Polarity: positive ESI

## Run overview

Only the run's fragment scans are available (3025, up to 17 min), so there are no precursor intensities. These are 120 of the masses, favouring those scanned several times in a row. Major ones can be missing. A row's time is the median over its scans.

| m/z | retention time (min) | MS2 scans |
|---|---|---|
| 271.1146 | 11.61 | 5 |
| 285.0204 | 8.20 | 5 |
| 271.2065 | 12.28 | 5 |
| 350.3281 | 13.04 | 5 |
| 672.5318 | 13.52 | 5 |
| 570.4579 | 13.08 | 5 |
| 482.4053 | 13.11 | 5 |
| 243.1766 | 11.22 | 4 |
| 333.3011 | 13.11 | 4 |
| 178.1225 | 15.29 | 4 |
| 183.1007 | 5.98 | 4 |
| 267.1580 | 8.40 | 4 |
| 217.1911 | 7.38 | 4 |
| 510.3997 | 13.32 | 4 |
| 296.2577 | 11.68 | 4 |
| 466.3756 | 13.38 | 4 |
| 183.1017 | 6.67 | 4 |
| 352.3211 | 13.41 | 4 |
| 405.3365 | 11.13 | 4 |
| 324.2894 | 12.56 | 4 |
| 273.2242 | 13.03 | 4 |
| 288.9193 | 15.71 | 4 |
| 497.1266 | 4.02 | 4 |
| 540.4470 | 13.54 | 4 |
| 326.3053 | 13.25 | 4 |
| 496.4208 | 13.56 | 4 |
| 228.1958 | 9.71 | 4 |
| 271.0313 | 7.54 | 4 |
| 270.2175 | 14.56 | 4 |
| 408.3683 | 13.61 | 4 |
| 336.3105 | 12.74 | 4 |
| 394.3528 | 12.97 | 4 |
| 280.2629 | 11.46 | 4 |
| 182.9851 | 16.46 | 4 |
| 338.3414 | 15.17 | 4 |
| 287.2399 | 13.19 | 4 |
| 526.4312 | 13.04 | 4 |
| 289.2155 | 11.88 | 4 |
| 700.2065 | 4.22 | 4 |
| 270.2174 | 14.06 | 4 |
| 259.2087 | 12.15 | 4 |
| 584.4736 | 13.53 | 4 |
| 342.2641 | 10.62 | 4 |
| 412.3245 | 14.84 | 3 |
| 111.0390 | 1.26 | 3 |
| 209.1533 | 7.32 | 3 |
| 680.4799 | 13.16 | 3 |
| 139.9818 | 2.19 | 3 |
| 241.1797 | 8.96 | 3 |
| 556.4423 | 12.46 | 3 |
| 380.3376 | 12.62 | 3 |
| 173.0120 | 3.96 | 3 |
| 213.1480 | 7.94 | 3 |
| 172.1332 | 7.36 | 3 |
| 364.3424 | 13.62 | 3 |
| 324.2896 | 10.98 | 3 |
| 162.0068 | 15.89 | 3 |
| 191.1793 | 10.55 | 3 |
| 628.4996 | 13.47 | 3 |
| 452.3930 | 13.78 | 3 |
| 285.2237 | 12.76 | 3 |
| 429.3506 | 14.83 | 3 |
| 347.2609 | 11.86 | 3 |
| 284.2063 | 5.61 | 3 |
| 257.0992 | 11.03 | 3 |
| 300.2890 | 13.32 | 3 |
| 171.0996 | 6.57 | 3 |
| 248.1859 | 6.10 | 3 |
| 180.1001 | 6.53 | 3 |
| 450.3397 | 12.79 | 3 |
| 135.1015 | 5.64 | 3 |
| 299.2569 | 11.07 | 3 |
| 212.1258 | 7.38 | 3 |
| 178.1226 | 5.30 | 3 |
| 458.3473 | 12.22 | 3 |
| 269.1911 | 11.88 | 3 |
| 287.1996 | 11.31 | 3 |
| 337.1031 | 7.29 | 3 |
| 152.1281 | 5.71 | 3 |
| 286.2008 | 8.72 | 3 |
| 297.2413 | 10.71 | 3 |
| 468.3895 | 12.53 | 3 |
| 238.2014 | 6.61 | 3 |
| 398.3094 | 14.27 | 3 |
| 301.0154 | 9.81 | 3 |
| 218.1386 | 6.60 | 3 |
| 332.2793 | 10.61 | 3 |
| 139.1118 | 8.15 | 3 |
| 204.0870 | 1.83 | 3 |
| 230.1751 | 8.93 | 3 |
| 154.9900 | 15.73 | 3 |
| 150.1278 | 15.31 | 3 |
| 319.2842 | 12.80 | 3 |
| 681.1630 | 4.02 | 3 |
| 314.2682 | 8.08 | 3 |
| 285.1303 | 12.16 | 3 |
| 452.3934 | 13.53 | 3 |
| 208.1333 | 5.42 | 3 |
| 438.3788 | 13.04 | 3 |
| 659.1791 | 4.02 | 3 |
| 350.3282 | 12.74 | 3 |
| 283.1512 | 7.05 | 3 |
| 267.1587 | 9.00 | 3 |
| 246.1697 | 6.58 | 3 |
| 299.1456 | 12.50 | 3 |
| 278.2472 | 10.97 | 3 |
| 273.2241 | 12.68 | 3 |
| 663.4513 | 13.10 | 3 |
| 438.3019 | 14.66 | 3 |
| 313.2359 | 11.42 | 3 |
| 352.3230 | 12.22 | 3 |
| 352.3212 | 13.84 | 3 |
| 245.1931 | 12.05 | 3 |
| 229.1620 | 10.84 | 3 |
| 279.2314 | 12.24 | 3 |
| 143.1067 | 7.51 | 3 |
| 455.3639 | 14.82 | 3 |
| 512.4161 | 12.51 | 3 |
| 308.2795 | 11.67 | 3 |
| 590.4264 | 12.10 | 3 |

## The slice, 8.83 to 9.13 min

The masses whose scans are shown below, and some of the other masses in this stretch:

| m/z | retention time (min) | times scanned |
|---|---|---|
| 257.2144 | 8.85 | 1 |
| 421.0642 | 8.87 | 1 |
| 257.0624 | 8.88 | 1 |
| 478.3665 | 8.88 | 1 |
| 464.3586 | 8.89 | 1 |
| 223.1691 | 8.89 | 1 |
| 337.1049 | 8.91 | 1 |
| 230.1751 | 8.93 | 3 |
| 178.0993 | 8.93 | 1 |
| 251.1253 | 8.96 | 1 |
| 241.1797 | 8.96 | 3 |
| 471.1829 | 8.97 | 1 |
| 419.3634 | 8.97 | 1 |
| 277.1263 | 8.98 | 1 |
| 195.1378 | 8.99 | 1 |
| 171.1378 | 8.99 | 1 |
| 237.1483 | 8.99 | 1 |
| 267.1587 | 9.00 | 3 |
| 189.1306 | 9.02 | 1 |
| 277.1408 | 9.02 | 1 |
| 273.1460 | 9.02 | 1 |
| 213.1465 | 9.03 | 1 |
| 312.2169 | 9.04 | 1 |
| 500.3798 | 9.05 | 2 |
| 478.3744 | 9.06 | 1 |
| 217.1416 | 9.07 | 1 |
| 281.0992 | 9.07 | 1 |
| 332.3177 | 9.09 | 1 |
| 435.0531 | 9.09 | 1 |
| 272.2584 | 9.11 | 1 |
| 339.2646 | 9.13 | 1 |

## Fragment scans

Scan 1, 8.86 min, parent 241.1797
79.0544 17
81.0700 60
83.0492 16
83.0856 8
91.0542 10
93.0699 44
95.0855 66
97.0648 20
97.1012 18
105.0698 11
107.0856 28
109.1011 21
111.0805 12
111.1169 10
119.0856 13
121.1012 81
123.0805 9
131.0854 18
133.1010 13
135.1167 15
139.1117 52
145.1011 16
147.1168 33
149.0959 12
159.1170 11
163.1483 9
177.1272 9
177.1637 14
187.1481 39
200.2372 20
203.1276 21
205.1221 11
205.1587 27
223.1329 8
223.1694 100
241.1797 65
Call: C14H25O3+; most likely C14H24O3 as [M+H]+. No structure assigned.
Annotated peaks:
  m/z 79.0544 C6H7+ loss of C8H18O3
  m/z 81.0700 C6H9+ loss of C8H16O3
  m/z 83.0492 C5H7O+ loss of C9H18O2
  m/z 83.0856 C6H11+ loss of C8H14O3
  m/z 91.0542 C7H7+
  m/z 93.0699 C7H9+ loss of C7H16O3
  m/z 95.0855 C7H11+ loss of C7H14O3
  m/z 97.0648 C6H9O+ loss of C8H16O2
  m/z 97.1012 C7H13+ loss of C7H12O3
  m/z 105.0698 C8H9+
  m/z 107.0856 C8H11+ loss of C6H14O3
  m/z 109.1011 C8H13+ loss of C6H12O3
  m/z 111.0805 C7H11O+ loss of C7H14O2
  m/z 111.1169 C8H15+ loss of C6H10O3
  m/z 119.0856 C9H11+
  m/z 121.1012 C9H13+ loss of C5H12O3
  m/z 123.0805 C8H11O+ loss of C6H14O2
  m/z 131.0854 C10H11+
  m/z 135.1167 C10H15+ loss of C4H10O3
  m/z 139.1117 C9H15O+ loss of C5H10O2
  m/z 145.1011 C11H13+
  m/z 147.1168 C11H15+
  m/z 159.1170 C12H15+
  m/z 163.1483 C12H19+ loss of C2H6O3
  m/z 177.1272 C12H17O+
  m/z 177.1637 C13H21+ loss of CH2O2 + H2O
  m/z 187.1481 C14H19+ loss of 3 H2O
  m/z 205.1587 C14H21O+ loss of 2 H2O
  m/z 223.1694 C14H23O2+ loss of H2O
  m/z 241.1797 precursor

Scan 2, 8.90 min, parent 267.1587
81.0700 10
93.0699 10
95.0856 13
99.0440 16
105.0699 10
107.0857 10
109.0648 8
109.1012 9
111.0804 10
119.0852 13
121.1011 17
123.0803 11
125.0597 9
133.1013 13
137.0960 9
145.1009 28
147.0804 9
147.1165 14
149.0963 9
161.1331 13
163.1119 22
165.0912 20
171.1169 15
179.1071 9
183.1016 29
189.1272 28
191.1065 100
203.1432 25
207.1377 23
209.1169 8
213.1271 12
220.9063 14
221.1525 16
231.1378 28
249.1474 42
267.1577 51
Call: Ion formula C15H23O4+; adduct and structure open.
Annotated peaks:
  m/z 81.0700 C6H9+ loss of C9H14O4
  m/z 93.0699 C7H9+ loss of C8H14O4
  m/z 95.0856 C7H11+ loss of C8H12O4
  m/z 99.0440 C5H7O2+ loss of C10H16O2
  m/z 105.0699 C8H9+ loss of C7H14O4
  m/z 107.0857 C8H11+ loss of C7H12O4
  m/z 109.0648 C7H9O+ loss of C8H14O3
  m/z 109.1012 C8H13+ loss of C7H10O4
  m/z 111.0804 C7H11O+ loss of C8H12O3
  m/z 119.0852 C9H11+ loss of C6H12O4
  m/z 121.1011 C9H13+ loss of C6H10O4
  m/z 123.0803 C8H11O+ loss of C7H12O3
  m/z 125.0597 C7H9O2+ loss of C8H14O2
  m/z 133.1013 C10H13+ loss of C5H10O4
  m/z 137.0960 C9H13O+ loss of C6H10O3
  m/z 145.1009 C11H13+ loss of C4H10O4
  m/z 147.0804 C10H11O+ loss of C5H12O3
  m/z 147.1165 C11H15+ loss of C4H8O4
  m/z 149.0963 C10H13O+ loss of C5H10O3
  m/z 161.1331 C12H17+ loss of C3H6O4
  m/z 163.1119 C11H15O+ loss of C4H8O3
  m/z 165.0912 C10H13O2+ loss of C5H10O2
  m/z 171.1169 C13H15+
  m/z 179.1071 C11H15O2+ loss of C4H8O2
  m/z 183.1016 C10H15O3+ loss of C5H8O
  m/z 189.1272 C13H17O+ loss of C2H6O3
  m/z 191.1065 C12H15O2+ loss of C3H8O2
  m/z 203.1432 C14H19O+ loss of CH2O2 + H2O
  m/z 207.1377 C13H19O2+ loss of C2H4O2
  m/z 209.1169 C12H17O3+ loss of C3H6O
  m/z 213.1271 C15H17O+ loss of 3 H2O
  m/z 221.1525 C14H21O2+ loss of CH2O2
  m/z 231.1378 C15H19O2+ loss of 2 H2O
  m/z 249.1474 C15H21O3+ loss of H2O
  m/z 267.1577 precursor

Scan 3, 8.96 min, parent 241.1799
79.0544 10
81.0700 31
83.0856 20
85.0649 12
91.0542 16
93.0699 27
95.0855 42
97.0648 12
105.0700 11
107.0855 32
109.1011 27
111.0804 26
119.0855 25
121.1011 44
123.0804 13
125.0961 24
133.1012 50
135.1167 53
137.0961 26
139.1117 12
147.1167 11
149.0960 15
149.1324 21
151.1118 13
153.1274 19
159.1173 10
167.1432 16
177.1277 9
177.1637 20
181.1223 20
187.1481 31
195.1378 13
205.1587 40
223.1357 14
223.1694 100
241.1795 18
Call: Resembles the [M+H-H2O]+ spectrum of FA 18:2;O3 (m/z 311.2217); the precursor differs by -C4H6O. (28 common, 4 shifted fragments) Ion formula C14H25O3+. The link is tentative.
Annotated peaks:
  m/z 79.0544 C6H7+ loss of C8H18O3
  m/z 81.0700 C6H9+ loss of C8H16O3
  m/z 83.0856 C6H11+ loss of C8H14O3
  m/z 91.0542 C7H7+
  m/z 93.0699 C7H9+ loss of C7H16O3
  m/z 95.0855 C7H11+ loss of C7H14O3
  m/z 97.0648 C6H9O+ loss of C8H16O2
  m/z 105.0700 C8H9+
  m/z 107.0855 C8H11+ loss of C6H14O3
  m/z 109.1011 C8H13+ loss of C6H12O3
  m/z 111.0804 C7H11O+ loss of C7H14O2
  m/z 119.0855 C9H11+
  m/z 121.1011 C9H13+ loss of C5H12O3
  m/z 123.0804 C8H11O+ loss of C6H14O2
  m/z 125.0961 C8H13O+ loss of C6H12O2
  m/z 135.1167 C10H15+ loss of C4H10O3
  m/z 137.0961 C9H13O+ loss of C5H12O2
  m/z 147.1167 C11H15+
  m/z 149.1324 C11H17+ loss of C3H8O3
  m/z 151.1118 C10H15O+ loss of C4H10O2
  m/z 159.1173 C12H15+
  m/z 177.1277 C12H17O+
  m/z 187.1481 C14H19+ loss of 3 H2O
  m/z 195.1378 C12H19O2+ loss of C2H6O
  m/z 205.1587 C14H21O+ loss of 2 H2O
  m/z 223.1694 C14H23O2+ loss of H2O
  m/z 241.1795 precursor

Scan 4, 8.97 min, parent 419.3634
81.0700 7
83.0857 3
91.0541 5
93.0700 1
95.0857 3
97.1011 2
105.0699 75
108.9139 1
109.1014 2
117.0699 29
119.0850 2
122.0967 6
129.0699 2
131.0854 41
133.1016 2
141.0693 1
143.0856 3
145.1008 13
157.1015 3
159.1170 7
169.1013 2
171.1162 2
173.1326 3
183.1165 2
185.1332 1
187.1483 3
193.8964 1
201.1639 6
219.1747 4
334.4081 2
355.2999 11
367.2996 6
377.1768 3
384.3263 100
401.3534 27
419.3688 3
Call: C26H47N2O2+; most likely C26H46N2O2 as [M+H]+. No structure assigned.
Annotated peaks:
  m/z 81.0700 C6H9+
  m/z 91.0541 C7H7+
  m/z 105.0699 C8H9+
  m/z 117.0699 C9H9+
  m/z 122.0967 C8H12N+
  m/z 131.0854 C10H11+
  m/z 145.1008 C11H13+
  m/z 159.1170 C12H15+
  m/z 201.1639 C15H21+
  m/z 219.1747 C15H23O+
  m/z 355.2999 C25H39O+
  m/z 384.3263 C26H42NO+ loss of H2O + NH3
  m/z 401.3534 C26H45N2O+ loss of H2O

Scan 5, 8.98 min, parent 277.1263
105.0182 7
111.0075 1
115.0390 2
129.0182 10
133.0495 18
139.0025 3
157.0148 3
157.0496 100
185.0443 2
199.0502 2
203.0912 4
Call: C12H20O7, seen as [M+H]+. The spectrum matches Triethyl citrate, CCOC(=O)CC(O)(CC(=O)OCC)C(=O)OCC (MSI level 2). (Carboxylic acids and derivatives).
Annotated peaks:
  m/z 105.0182 C3H5O4+ loss of C9H16O3
  m/z 115.0390 C5H7O3+ loss of C7H14O4
  m/z 129.0182 C5H5O4+ loss of C7H16O3
  m/z 133.0495 C5H9O4+ loss of C7H12O3
  m/z 157.0496 C7H9O4+ loss of C5H12O3
  m/z 203.0912 C9H15O5+ loss of C3H6O2

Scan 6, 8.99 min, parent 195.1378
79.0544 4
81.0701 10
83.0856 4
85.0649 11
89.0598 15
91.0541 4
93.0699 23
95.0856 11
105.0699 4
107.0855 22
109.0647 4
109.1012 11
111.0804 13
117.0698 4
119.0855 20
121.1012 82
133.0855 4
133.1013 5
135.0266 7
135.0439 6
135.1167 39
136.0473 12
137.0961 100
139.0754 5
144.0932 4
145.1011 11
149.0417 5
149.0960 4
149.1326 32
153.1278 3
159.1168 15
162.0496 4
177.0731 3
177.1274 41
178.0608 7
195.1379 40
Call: Ion formula C12H19O2+; adduct and structure open.
Annotated peaks:
  m/z 79.0544 C6H7+ loss of C6H12O2
  m/z 81.0701 C6H9+ loss of C6H10O2
  m/z 83.0856 C6H11+ loss of C6H8O2
  m/z 85.0649 C5H9O+ loss of C7H10O
  m/z 91.0541 C7H7+ loss of C5H12O2
  m/z 93.0699 C7H9+ loss of C5H10O2
  m/z 95.0856 C7H11+ loss of C5H8O2
  m/z 105.0699 C8H9+ loss of C4H10O2
  m/z 107.0855 C8H11+ loss of C4H8O2
  m/z 109.1012 C8H13+ loss of C4H6O2
  m/z 111.0804 C7H11O+ loss of C5H8O
  m/z 119.0855 C9H11+ loss of C3H8O2
  m/z 121.1012 C9H13+ loss of C3H6O2
  m/z 133.1013 C10H13+ loss of C2H6O2
  m/z 135.1167 C10H15+ loss of C2H4O2
  m/z 137.0961 C9H13O+ loss of C3H6O
  m/z 139.0754 C8H11O2+ loss of C4H8
  m/z 145.1011 C11H13+
  m/z 149.0960 C10H13O+ loss of C2H6O
  m/z 149.1326 C11H17+ loss of CH2O2
  m/z 159.1168 C12H15+ loss of 2 H2O
  m/z 177.1274 C12H17O+ loss of H2O
  m/z 195.1379 precursor

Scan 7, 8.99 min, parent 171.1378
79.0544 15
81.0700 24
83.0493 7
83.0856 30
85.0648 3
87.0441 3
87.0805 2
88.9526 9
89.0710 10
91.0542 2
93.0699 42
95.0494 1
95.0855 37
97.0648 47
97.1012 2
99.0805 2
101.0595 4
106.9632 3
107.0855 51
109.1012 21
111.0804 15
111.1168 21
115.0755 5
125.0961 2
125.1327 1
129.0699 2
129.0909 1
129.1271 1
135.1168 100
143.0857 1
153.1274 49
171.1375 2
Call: C10H19O2+; most likely C10H18O2 as [M+H]+. No structure assigned.
Annotated peaks:
  m/z 79.0544 C6H7+
  m/z 81.0700 C6H9+ loss of C4H10O2
  m/z 83.0493 C5H7O+ loss of C5H12O
  m/z 83.0856 C6H11+ loss of C4H8O2
  m/z 93.0699 C7H9+
  m/z 95.0855 C7H11+ loss of C3H8O2
  m/z 97.0648 C6H9O+ loss of C4H10O
  m/z 107.0855 C8H11+
  m/z 109.1012 C8H13+ loss of C2H6O2
  m/z 111.0804 C7H11O+ loss of C3H8O
  m/z 111.1168 C8H15+ loss of C2H4O2
  m/z 115.0755 C6H11O2+ loss of C4H8
  m/z 135.1168 C10H15+ loss of 2 H2O
  m/z 153.1274 C10H17O+ loss of H2O
  m/z 171.1375 precursor
Candidates for C10H18O2 [M+H]+, with the chance of each:
  3-propan-2-ylheptane-2,6-dione, CC(=O)CCC(C(C)=O)C(C)C, p=0.11
  delta-Decalactone, CCCCCC1CCCC(=O)O1, p=0.08
  decane-2,9-dione, CC(=O)CCCCCCC(C)=O, p=0.04
  not listed, p=0.77

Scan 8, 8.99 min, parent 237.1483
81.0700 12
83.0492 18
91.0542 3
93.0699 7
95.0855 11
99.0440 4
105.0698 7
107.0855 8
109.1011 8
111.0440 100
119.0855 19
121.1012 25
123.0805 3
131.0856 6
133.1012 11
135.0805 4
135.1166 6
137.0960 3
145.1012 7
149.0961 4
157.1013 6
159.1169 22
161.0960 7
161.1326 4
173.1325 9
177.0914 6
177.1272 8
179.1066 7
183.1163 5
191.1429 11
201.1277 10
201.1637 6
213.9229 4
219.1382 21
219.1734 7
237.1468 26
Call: C14H21O3+; most likely C14H20O3 as [M+H]+. No structure assigned.
Annotated peaks:
  m/z 81.0700 C6H9+ loss of C8H12O3
  m/z 83.0492 C5H7O+ loss of C9H14O2
  m/z 93.0699 C7H9+ loss of C7H12O3
  m/z 95.0855 C7H11+ loss of C7H10O3
  m/z 105.0698 C8H9+ loss of C6H12O3
  m/z 107.0855 C8H11+ loss of C6H10O3
  m/z 109.1011 C8H13+ loss of C6H8O3
  m/z 111.0440 C6H7O2+ loss of C8H14O
  m/z 119.0855 C9H11+ loss of C5H10O3
  m/z 121.1012 C9H13+ loss of C5H8O3
  m/z 131.0856 C10H11+ loss of C4H10O3
  m/z 133.1012 C10H13+ loss of C4H8O3
  m/z 135.1166 C10H15+ loss of C4H6O3
  m/z 145.1012 C11H13+ loss of C3H8O3
  m/z 157.1013 C12H13+
  m/z 159.1169 C12H15+ loss of C2H6O3
  m/z 161.0960 C11H13O+ loss of C3H8O2
  m/z 161.1326 C12H17+ loss of C2H4O3
  m/z 173.1325 C13H17+ loss of CH2O2 + H2O
  m/z 177.0914 C11H13O2+ loss of C3H8O
  m/z 177.1272 C12H17O+ loss of C2H4O2
  m/z 179.1066 C11H15O2+ loss of C3H6O
  m/z 183.1163 C14H15+ loss of 3 H2O
  m/z 191.1429 C13H19O+ loss of CH2O2
  m/z 201.1277 C14H17O+ loss of 2 H2O
  m/z 219.1382 C14H19O2+ loss of H2O
  m/z 237.1468 precursor

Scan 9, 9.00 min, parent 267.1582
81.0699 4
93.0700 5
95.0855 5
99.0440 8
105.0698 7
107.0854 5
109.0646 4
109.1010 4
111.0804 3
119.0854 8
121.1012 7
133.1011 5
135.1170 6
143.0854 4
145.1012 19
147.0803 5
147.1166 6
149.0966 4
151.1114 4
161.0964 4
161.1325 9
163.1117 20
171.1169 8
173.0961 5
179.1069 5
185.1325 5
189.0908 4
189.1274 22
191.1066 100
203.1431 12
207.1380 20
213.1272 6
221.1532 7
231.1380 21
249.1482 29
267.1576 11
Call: Ion formula C15H23O4+; adduct and structure open.
Annotated peaks:
  m/z 93.0700 C7H9+ loss of C8H14O4
  m/z 95.0855 C7H11+ loss of C8H12O4
  m/z 99.0440 C5H7O2+ loss of C10H16O2
  m/z 105.0698 C8H9+ loss of C7H14O4
  m/z 107.0854 C8H11+ loss of C7H12O4
  m/z 109.0646 C7H9O+ loss of C8H14O3
  m/z 119.0854 C9H11+ loss of C6H12O4
  m/z 121.1012 C9H13+ loss of C6H10O4
  m/z 133.1011 C10H13+ loss of C5H10O4
  m/z 135.1170 C10H15+ loss of C5H8O4
  m/z 143.0854 C11H11+
  m/z 145.1012 C11H13+ loss of C4H10O4
  m/z 147.0803 C10H11O+ loss of C5H12O3
  m/z 147.1166 C11H15+ loss of C4H8O4
  m/z 161.1325 C12H17+ loss of C3H6O4
  m/z 163.1117 C11H15O+ loss of C4H8O3
  m/z 171.1169 C13H15+
  m/z 173.0961 C12H13O+
  m/z 179.1069 C11H15O2+ loss of C4H8O2
  m/z 185.1325 C14H17+
  m/z 189.0908 C12H13O2+
  m/z 189.1274 C13H17O+ loss of C2H6O3
  m/z 191.1066 C12H15O2+ loss of C3H8O2
  m/z 203.1431 C14H19O+ loss of CH2O2 + H2O
  m/z 207.1380 C13H19O2+ loss of C2H4O2
  m/z 213.1272 C15H17O+ loss of 3 H2O
  m/z 221.1532 C14H21O2+ loss of CH2O2
  m/z 231.1380 C15H19O2+ loss of 2 H2O
  m/z 249.1482 C15H21O3+ loss of H2O
  m/z 267.1576 precursor

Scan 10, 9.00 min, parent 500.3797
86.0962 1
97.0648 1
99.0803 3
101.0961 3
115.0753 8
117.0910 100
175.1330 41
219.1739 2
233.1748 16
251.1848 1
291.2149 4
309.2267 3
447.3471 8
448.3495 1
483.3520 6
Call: [M+NH4]+ of C24H50O9, probably PPG (8), CC(O)COC(C)COC(C)COC(C)COC(C)COC(C)COC(C)COC(C)CO. Class: Organooxygen compounds.
Annotated peaks:
  m/z 115.0753 C6H11O2+
  m/z 117.0910 C6H13O2+
  m/z 175.1330 C9H19O3+
  m/z 233.1748 C12H25O4+
  m/z 483.3520 C24H51O9+ loss of NH3
Candidates for C24H50O9 [M+NH4]+, with the chance of each:
  PPG (8), CC(O)COC(C)COC(C)COC(C)COC(C)COC(C)COC(C)COC(C)CO, p=0.77
  OCCCOCCCOCCCOCCCOCCCOCCCOCCCOCCCO, p=0.05
  CC(O)COC(C)COC(C)COC(C)COCC(C)OCC(C)OCC(C)OCC(C)O, p=0.04
  not listed, p=0.14

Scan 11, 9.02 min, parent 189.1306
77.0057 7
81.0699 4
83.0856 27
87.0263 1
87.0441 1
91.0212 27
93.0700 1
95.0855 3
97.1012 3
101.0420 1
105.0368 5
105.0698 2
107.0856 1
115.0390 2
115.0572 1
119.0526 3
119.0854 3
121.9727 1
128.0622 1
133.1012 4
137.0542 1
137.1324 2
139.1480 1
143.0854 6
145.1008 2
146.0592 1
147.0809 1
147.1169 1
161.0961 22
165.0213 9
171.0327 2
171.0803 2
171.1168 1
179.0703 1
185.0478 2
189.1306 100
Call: [M+H]+ of C10H20OS; a weak lead is 1-hydroxysulfanyldec-1-ene, CCCCCCCCC=CSO or something close to it.
Annotated peaks:
  m/z 77.0057 C2H5OS+ loss of C8H16
  m/z 81.0699 C6H9+
  m/z 83.0856 C6H11+ loss of C4H10OS
  m/z 91.0212 C3H7OS+ loss of C7H14
  m/z 95.0855 C7H11+
  m/z 97.1012 C7H13+ loss of C3H8OS
  m/z 105.0368 C4H9OS+ loss of C6H12
  m/z 107.0856 C8H11+
  m/z 119.0526 C5H11OS+ loss of C5H10
  m/z 137.1324 C10H17+
  m/z 189.1306 precursor

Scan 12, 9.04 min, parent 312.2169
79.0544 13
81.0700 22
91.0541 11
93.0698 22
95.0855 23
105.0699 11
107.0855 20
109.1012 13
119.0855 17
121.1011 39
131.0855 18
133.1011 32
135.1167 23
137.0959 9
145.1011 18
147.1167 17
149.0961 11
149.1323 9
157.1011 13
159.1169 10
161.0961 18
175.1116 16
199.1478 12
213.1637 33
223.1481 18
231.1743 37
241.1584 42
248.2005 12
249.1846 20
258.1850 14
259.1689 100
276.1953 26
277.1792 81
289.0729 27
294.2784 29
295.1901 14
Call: Ion formula C17H30NO4+; adduct and structure open.
Annotated peaks:
  m/z 79.0544 C6H7+
  m/z 81.0700 C6H9+
  m/z 91.0541 C7H7+
  m/z 93.0698 C7H9+
  m/z 95.0855 C7H11+
  m/z 105.0699 C8H9+
  m/z 107.0855 C8H11+
  m/z 109.1012 C8H13+
  m/z 119.0855 C9H11+ loss of C8H19NO4
  m/z 121.1011 C9H13+ loss of C8H17NO4
  m/z 131.0855 C10H11+
  m/z 133.1011 C10H13+ loss of C7H17NO4
  m/z 135.1167 C10H15+ loss of C7H15NO4
  m/z 137.0959 C9H13O+ loss of C8H17NO3
  m/z 145.1011 C11H13+
  m/z 147.1167 C11H15+ loss of C6H15NO4
  m/z 149.0961 C10H13O+ loss of C7H17NO3
  m/z 149.1323 C11H17+ loss of C6H13NO4
  m/z 157.1011 C12H13+
  m/z 159.1169 C12H15+
  m/z 161.0961 C11H13O+
  m/z 199.1478 C15H19+
  m/z 213.1637 C16H21+
  m/z 223.1481 C17H19+
  m/z 231.1743 C16H23O+
  m/z 241.1584 C17H21O+
  m/z 248.2005 C16H26NO+ loss of CH2O2 + H2O
  m/z 249.1846 C16H25O2+ loss of CH5NO2
  m/z 258.1850 C17H24NO+ loss of 3 H2O
  m/z 259.1689 C17H23O2+ loss of 2 H2O + NH3
  m/z 276.1953 C17H26NO2+ loss of 2 H2O
  m/z 277.1792 C17H25O3+ loss of H2O + NH3
  m/z 295.1901 C17H27O4+ loss of NH3

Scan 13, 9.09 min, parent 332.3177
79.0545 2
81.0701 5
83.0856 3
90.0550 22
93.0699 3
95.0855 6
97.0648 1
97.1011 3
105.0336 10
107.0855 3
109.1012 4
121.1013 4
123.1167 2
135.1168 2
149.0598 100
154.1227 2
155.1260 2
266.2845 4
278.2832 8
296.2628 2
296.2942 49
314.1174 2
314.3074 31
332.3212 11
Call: C19H42NO3+; most likely C19H41NO3 as [M+H]+. No structure assigned.

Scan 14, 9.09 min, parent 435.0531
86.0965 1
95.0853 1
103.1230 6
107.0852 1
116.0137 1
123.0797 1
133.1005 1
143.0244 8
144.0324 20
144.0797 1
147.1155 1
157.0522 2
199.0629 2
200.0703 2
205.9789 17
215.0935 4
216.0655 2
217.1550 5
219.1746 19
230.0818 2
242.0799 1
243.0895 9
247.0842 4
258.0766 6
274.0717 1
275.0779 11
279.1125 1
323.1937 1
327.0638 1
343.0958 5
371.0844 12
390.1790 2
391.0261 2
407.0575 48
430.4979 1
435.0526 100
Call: Losses from the precursor: CO to 407.0575. Small ions: 103.1230 C5H15N2+.

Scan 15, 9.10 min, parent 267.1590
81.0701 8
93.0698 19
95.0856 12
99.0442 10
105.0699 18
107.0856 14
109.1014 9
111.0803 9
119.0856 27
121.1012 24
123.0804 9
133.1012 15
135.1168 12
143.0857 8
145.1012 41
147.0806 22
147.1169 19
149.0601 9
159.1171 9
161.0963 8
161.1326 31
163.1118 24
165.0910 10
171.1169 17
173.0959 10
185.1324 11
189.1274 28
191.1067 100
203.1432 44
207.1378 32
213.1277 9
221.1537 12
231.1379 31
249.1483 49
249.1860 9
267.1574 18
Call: Ion formula C15H23O4+; adduct and structure open. A better scan would help confirm this.
Annotated peaks:
  m/z 81.0701 C6H9+ loss of C9H14O4
  m/z 93.0698 C7H9+ loss of C8H14O4
  m/z 95.0856 C7H11+ loss of C8H12O4
  m/z 99.0442 C5H7O2+ loss of C10H16O2
  m/z 105.0699 C8H9+ loss of C7H14O4
  m/z 107.0856 C8H11+ loss of C7H12O4
  m/z 109.1014 C8H13+ loss of C7H10O4
  m/z 111.0803 C7H11O+ loss of C8H12O3
  m/z 119.0856 C9H11+ loss of C6H12O4
  m/z 121.1012 C9H13+ loss of C6H10O4
  m/z 123.0804 C8H11O+ loss of C7H12O3
  m/z 133.1012 C10H13+ loss of C5H10O4
  m/z 135.1168 C10H15+ loss of C5H8O4
  m/z 143.0857 C11H11+
  m/z 145.1012 C11H13+ loss of C4H10O4
  m/z 147.0806 C10H11O+ loss of C5H12O3
  m/z 147.1169 C11H15+ loss of C4H8O4
  m/z 149.0601 C9H9O2+ loss of C6H14O2
  m/z 159.1171 C12H15+ loss of C3H8O4
  m/z 161.0963 C11H13O+ loss of C4H10O3
  m/z 161.1326 C12H17+ loss of C3H6O4
  m/z 163.1118 C11H15O+ loss of C4H8O3
  m/z 165.0910 C10H13O2+ loss of C5H10O2
  m/z 171.1169 C13H15+
  m/z 173.0959 C12H13O+
  m/z 185.1324 C14H17+
  m/z 189.1274 C13H17O+ loss of C2H6O3
  m/z 191.1067 C12H15O2+ loss of C3H8O2
  m/z 203.1432 C14H19O+ loss of CH2O2 + H2O
  m/z 207.1378 C13H19O2+ loss of C2H4O2
  m/z 213.1277 C15H17O+ loss of 3 H2O
  m/z 221.1537 C14H21O2+ loss of CH2O2
  m/z 231.1379 C15H19O2+ loss of 2 H2O
  m/z 249.1483 C15H21O3+ loss of H2O
  m/z 267.1574 precursor

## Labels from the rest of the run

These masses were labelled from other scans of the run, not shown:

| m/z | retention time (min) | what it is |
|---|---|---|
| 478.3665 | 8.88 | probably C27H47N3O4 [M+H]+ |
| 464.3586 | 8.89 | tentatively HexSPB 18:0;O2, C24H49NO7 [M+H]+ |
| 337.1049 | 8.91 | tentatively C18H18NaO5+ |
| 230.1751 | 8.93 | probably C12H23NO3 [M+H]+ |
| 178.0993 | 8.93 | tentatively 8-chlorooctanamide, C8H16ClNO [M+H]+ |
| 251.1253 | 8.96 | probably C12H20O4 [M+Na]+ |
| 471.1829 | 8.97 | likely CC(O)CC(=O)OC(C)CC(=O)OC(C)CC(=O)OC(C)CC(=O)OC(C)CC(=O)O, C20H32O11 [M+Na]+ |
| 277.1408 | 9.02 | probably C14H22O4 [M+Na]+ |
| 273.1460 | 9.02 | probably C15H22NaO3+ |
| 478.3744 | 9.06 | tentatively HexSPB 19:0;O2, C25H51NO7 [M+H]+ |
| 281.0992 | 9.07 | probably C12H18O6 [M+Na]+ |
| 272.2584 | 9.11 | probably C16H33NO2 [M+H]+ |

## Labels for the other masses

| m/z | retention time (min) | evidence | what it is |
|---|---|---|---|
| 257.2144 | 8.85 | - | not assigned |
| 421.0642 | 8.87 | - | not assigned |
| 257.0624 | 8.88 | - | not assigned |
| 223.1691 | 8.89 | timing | probably [M+H-H2O]+ of the molecule that gives 241.1797 (C14H24O3) |
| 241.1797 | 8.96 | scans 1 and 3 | probably C14H24O3 [M+H]+ |
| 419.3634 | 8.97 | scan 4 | probably C26H46N2O2 [M+H]+ |
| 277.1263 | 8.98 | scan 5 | putatively Triethyl citrate, C12H20O7 [M+H]+, usually a lab contaminant |
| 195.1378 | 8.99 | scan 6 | C12H19O2+ |
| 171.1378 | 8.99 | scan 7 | probably C10H18O2 [M+H]+ |
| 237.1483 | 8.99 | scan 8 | probably C14H20O3 [M+H]+ |
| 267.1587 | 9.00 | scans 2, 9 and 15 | C15H23O4+ |
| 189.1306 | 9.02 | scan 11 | tentatively 1-hydroxysulfanyldec-1-ene or an isomer, C10H20OS [M+H]+ |
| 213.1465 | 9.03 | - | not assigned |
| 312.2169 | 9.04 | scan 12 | C17H30NO4+ |
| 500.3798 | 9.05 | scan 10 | likely PPG (8), C24H50O9 [M+NH4]+, usually a lab contaminant |
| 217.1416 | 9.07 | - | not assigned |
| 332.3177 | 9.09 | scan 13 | probably C19H41NO3 [M+H]+ |
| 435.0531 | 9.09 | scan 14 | not assigned |
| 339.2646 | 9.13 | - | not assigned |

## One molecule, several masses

- At 8.96 min, 2 masses probably come from one molecule, C14H24O3: 241.1797 [M+H]+ and 223.1691 [M+H-H2O]+.